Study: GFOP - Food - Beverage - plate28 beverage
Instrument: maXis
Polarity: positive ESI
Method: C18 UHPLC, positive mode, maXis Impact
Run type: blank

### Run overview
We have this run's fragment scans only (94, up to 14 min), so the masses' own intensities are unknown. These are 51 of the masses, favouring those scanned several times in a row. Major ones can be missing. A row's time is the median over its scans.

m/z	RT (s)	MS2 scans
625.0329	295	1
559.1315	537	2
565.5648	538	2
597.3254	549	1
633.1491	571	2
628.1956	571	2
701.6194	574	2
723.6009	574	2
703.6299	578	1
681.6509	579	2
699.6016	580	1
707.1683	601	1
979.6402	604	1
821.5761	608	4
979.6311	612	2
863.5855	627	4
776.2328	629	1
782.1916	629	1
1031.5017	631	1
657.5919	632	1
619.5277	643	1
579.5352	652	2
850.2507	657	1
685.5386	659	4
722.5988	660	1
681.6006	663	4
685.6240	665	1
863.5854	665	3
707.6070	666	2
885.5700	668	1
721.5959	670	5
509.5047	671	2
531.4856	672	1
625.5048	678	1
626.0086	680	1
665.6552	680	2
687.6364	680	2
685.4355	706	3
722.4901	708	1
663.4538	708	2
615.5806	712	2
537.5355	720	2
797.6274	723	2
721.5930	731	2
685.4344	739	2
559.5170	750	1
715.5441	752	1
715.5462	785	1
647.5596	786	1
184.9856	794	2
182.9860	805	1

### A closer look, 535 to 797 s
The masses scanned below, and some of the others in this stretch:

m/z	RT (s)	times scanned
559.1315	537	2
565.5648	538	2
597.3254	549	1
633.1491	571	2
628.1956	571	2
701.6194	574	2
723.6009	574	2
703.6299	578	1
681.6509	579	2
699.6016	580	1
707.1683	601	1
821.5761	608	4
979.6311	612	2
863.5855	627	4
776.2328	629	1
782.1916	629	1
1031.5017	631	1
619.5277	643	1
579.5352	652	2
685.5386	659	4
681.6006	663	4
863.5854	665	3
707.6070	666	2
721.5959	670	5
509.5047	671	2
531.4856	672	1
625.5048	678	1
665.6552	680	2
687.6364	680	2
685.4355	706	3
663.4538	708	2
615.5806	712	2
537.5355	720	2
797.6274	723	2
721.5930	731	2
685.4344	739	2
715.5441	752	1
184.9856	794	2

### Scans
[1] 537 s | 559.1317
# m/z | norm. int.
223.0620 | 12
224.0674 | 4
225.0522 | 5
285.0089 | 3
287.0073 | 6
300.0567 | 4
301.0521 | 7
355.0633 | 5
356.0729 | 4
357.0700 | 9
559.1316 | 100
Likely siloxane background ion. This scan alone may not settle the call.

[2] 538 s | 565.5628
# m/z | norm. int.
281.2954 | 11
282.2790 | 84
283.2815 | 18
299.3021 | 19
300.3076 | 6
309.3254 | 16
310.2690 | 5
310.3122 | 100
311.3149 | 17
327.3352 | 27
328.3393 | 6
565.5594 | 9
[M+H]+ of C36H72N2O2; a weak lead is N-[2-(hexadecanoylamino)ethyl]octadecanamide, CCCCCCCCCCCCCCCCCC(=O)NCCNC(=O)CCCCCCCCCCCCCCC or something close to it.
Annotated peaks: 327.3352: C20H43N2O+ | 310.3122: C20H40NO+ | 309.3254: C20H41N2+ | 282.2790: C18H36NO+ | 281.2954: C18H37N2+

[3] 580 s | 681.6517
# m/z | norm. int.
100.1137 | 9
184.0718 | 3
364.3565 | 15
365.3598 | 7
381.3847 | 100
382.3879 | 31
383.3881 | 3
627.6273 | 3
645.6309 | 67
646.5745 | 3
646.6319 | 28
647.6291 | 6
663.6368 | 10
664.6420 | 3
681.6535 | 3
[M+H]+ of C42H84N2O4; a weak lead is CCCCCCC(O)CCCCCCCCCCC(=O)NCCCCCCNC(=O)CCCCCCCCCCC(O)CCCCCC or something close to it.
Annotated peaks: 681.6535: C42H85N2O4+ (precursor) | 663.6368: C42H83N2O3+ (H2O lost) | 645.6309: C42H81N2O2+ (2 H2O lost) | 381.3847: C24H49N2O+ | 364.3565: C24H46NO+

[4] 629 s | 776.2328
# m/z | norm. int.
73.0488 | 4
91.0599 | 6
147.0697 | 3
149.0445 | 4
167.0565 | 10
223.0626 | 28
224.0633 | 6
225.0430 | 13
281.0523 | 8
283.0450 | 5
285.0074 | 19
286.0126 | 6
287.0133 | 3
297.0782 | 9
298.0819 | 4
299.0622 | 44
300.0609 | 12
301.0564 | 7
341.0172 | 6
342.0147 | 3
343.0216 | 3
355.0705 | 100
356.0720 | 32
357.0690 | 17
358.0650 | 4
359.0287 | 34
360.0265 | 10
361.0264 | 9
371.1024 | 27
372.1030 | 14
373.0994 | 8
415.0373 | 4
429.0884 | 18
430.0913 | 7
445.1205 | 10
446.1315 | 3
Likely siloxane background ion.

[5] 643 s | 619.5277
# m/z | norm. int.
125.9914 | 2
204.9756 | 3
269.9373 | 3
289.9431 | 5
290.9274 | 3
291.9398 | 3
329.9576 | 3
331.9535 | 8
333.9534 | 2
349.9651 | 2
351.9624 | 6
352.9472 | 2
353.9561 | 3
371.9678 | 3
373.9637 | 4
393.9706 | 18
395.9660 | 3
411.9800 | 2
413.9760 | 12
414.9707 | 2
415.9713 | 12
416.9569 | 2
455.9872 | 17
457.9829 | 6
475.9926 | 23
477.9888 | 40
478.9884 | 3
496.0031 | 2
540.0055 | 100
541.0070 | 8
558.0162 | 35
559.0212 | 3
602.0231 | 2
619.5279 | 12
Tentative composition C39H71O5+. Some main peaks are unassigned, so the spectrum may be mixed.

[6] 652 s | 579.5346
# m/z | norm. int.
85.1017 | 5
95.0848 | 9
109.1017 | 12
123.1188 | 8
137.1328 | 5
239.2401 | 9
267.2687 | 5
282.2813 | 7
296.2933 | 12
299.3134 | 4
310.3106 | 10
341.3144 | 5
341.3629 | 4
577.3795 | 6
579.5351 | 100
Tentative composition C37H71O4+.

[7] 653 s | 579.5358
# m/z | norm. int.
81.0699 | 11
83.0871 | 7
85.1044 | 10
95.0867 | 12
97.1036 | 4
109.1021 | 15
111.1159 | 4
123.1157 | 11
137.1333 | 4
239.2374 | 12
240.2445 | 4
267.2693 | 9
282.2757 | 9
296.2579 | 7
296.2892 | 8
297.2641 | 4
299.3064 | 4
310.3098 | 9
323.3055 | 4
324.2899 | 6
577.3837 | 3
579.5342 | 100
Tentative composition C37H71O4+.

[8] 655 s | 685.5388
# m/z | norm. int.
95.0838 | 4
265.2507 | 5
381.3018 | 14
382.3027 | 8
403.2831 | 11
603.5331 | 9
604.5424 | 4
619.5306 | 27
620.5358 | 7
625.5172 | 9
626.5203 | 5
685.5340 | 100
Tentative composition C41H74NaO6+.
Annotated peaks: 685.5340: C41H74NaO6+ (precursor) | 625.5172: C39H70NaO4+ (C2H4O2 lost) | 381.3018: C23H41O4+ | 265.2507: C16H34NaO+

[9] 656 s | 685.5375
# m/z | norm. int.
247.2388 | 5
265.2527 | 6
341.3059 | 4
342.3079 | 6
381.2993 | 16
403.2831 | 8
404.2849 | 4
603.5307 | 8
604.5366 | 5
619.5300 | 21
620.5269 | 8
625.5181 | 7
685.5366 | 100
Tentative composition C41H74NaO6+.
Annotated peaks: 685.5366: C41H74NaO6+ (precursor) | 625.5181: C39H70NaO4+ (C2H4O2 lost) | 603.5307: C37H72NaO4+ (C4H2O2 lost) | 341.3059: C21H41O3+ | 265.2527: C18H33O+

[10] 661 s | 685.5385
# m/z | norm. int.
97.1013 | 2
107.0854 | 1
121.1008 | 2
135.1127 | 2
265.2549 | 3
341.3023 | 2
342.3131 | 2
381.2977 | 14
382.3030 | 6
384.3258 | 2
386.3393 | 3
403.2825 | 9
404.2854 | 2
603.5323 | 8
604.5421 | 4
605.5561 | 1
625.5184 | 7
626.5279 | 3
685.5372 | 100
Tentative composition C41H74NaO6+.
Annotated peaks: 685.5372: C41H74NaO6+ (precursor) | 625.5184: C39H70NaO4+ (C2H4O2 lost) | 381.2977: C21H42NaO4+ | 265.2549: C18H33O+ | 121.1008: C9H13+ | 107.0854: C8H11+ | 97.1013: C7H13+

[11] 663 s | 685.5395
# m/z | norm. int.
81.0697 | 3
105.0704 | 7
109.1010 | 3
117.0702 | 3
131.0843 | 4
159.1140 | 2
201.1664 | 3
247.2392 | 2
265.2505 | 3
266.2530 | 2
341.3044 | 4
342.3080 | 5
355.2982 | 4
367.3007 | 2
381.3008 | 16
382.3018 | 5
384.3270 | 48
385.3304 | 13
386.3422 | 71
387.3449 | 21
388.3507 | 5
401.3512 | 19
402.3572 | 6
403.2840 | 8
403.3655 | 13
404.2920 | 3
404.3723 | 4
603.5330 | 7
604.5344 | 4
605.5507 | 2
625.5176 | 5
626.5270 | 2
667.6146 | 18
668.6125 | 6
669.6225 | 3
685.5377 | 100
Ion formula C41H74NaO6+; adduct and structure open. This scan alone may not settle the call.

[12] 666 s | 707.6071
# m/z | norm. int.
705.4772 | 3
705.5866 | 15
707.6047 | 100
Tentative composition C44H84ClN2S+. This scan alone may not settle the call.

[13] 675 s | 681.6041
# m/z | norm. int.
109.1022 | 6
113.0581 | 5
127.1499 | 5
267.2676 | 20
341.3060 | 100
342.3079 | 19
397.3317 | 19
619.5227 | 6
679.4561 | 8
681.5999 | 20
Tentative composition C42H81O6+. Likely class: Glycerolipids.
Annotated peaks: 681.5999: C42H81O6+ (precursor) | 397.3317: C24H45O4+ | 341.3060: C21H41O3+ | 267.2676: C18H35O+ | 109.1022: C8H13+

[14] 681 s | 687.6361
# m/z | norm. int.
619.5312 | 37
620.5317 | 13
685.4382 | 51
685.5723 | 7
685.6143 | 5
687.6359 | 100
Ion formula C42H84N2NaO3+; adduct and structure open. This ion alone may not settle the call.

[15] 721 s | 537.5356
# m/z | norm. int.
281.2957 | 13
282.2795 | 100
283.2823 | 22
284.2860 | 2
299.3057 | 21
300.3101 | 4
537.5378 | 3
[M+H]+ of C34H68N2O2; a weak lead is N-[2-(hexadecanoylamino)ethyl]hexadecanamide, CCCCCCCCCCCCCCCC(=O)NCCNC(=O)CCCCCCCCCCCCCCC or something close to it.
Annotated peaks: 537.5378: C34H69N2O2+ (precursor) | 299.3057: C18H39N2O+ | 282.2795: C18H36NO+ | 281.2957: C18H37N2+

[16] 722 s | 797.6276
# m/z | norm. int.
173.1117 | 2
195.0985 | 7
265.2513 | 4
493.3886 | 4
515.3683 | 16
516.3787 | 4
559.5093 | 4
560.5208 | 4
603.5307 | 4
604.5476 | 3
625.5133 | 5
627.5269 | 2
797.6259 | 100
Tentative composition C48H86NaO7+.
Annotated peaks: 797.6259: C48H86NaO7+ (precursor) | 625.5133: C39H70NaO4+ | 604.5476: C39H72O4+• | 603.5307: C37H72NaO4+ | 560.5208: C37H68O3+• | 515.3683: C30H52NaO5+ | 195.0985: C9H16NaO3+

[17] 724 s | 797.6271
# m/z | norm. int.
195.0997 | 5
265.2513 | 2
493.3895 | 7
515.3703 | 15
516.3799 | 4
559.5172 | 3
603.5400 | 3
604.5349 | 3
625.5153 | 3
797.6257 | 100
Tentative composition C48H86NaO7+.
Annotated peaks: 797.6257: C48H86NaO7+ (precursor) | 625.5153: C39H70NaO4+ | 603.5400: C39H71O4+ | 195.0997: C9H16NaO3+

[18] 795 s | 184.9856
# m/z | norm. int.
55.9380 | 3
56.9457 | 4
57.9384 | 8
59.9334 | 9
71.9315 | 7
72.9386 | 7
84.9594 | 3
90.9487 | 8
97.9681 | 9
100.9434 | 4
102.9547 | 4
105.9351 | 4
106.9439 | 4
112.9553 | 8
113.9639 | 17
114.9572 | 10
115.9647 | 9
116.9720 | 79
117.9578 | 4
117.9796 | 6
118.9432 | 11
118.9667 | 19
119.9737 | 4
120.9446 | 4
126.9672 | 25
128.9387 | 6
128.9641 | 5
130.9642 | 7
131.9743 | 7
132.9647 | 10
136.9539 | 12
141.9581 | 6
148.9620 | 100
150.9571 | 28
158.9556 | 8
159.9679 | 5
Likely inorganic or metal-containing ion.

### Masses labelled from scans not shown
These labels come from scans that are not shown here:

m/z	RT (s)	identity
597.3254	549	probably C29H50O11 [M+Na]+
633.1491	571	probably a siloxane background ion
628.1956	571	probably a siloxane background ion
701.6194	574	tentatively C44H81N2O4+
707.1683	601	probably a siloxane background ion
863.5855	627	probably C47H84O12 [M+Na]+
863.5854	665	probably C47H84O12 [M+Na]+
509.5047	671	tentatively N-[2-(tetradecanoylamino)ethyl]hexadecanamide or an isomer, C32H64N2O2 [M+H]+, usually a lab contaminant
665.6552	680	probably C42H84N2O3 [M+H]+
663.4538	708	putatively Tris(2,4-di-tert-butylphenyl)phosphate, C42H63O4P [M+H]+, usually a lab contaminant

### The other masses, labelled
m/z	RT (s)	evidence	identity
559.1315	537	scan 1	probably a siloxane background ion
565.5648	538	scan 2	tentatively N-[2-(hexadecanoylamino)ethyl]octadecanamide or an isomer, C36H72N2O2 [M+H]+, usually a lab contaminant
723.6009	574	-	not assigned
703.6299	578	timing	probably [M+Na]+ of the molecule that gives 681.6509 (C42H84N2O4), usually a lab contaminant
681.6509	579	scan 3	tentatively CCCCCCC(O)CCCCCCCCCCC(=O)NCCCCCCNC(=O)CCCCCCCCCCC(O)CCCCCC or an isomer, C42H84N2O4 [M+H]+, usually a lab contaminant
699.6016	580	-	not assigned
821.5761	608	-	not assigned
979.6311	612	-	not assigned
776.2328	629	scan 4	probably a siloxane background ion
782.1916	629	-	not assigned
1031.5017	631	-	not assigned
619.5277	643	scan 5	tentatively C39H71O5+ (the spectrum may be mixed)
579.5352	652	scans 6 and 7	tentatively C37H71O4+
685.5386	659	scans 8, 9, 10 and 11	tentatively C41H74NaO6+
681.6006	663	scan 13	tentatively C42H81O6+
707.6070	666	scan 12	tentatively C44H84ClN2S+
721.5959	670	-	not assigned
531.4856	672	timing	probably [M+Na]+ of the molecule that gives 509.5047 (C32H64N2O2), usually a lab contaminant
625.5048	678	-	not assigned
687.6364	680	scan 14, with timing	probably [M+Na]+ of the molecule that gives 665.6552 (C42H84N2O3)
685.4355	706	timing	probably [M+Na]+ of the molecule that gives 663.4538 (putatively Tris(2,4-di-tert-butylphenyl)phosphate), usually a lab contaminant
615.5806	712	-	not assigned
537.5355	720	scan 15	tentatively N-[2-(hexadecanoylamino)ethyl]hexadecanamide or an isomer, C34H68N2O2 [M+H]+, usually a lab contaminant
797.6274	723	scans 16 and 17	tentatively C48H86NaO7+
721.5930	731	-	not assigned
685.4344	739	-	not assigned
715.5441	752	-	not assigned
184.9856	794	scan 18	probably an inorganic or metal-containing ion

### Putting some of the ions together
- At 579 s, 2 masses probably come from one molecule, tentatively CCCCCCC(O)CCCCCCCCCCC(=O)NCCCCCCNC(=O)CCCCCCCCCCC(O)CCCCCC or an isomer (C42H84N2O4), usually a lab contaminant: 681.6509 [M+H]+ and 703.6299 [M+Na]+.
- At 671 s, 2 masses probably come from one molecule, tentatively N-[2-(tetradecanoylamino)ethyl]hexadecanamide or an isomer (C32H64N2O2), usually a lab contaminant: 509.5047 [M+H]+ and 531.4856 [M+Na]+.
- At 680 s, 2 masses probably come from one molecule, C42H84N2O3: 665.6552 [M+H]+ and 687.6364 [M+Na]+.
- At 708 s, 2 masses probably come from one molecule, putatively Tris(2,4-di-tert-butylphenyl)phosphate (C42H63O4P), usually a lab contaminant: 663.4538 [M+H]+ and 685.4355 [M+Na]+.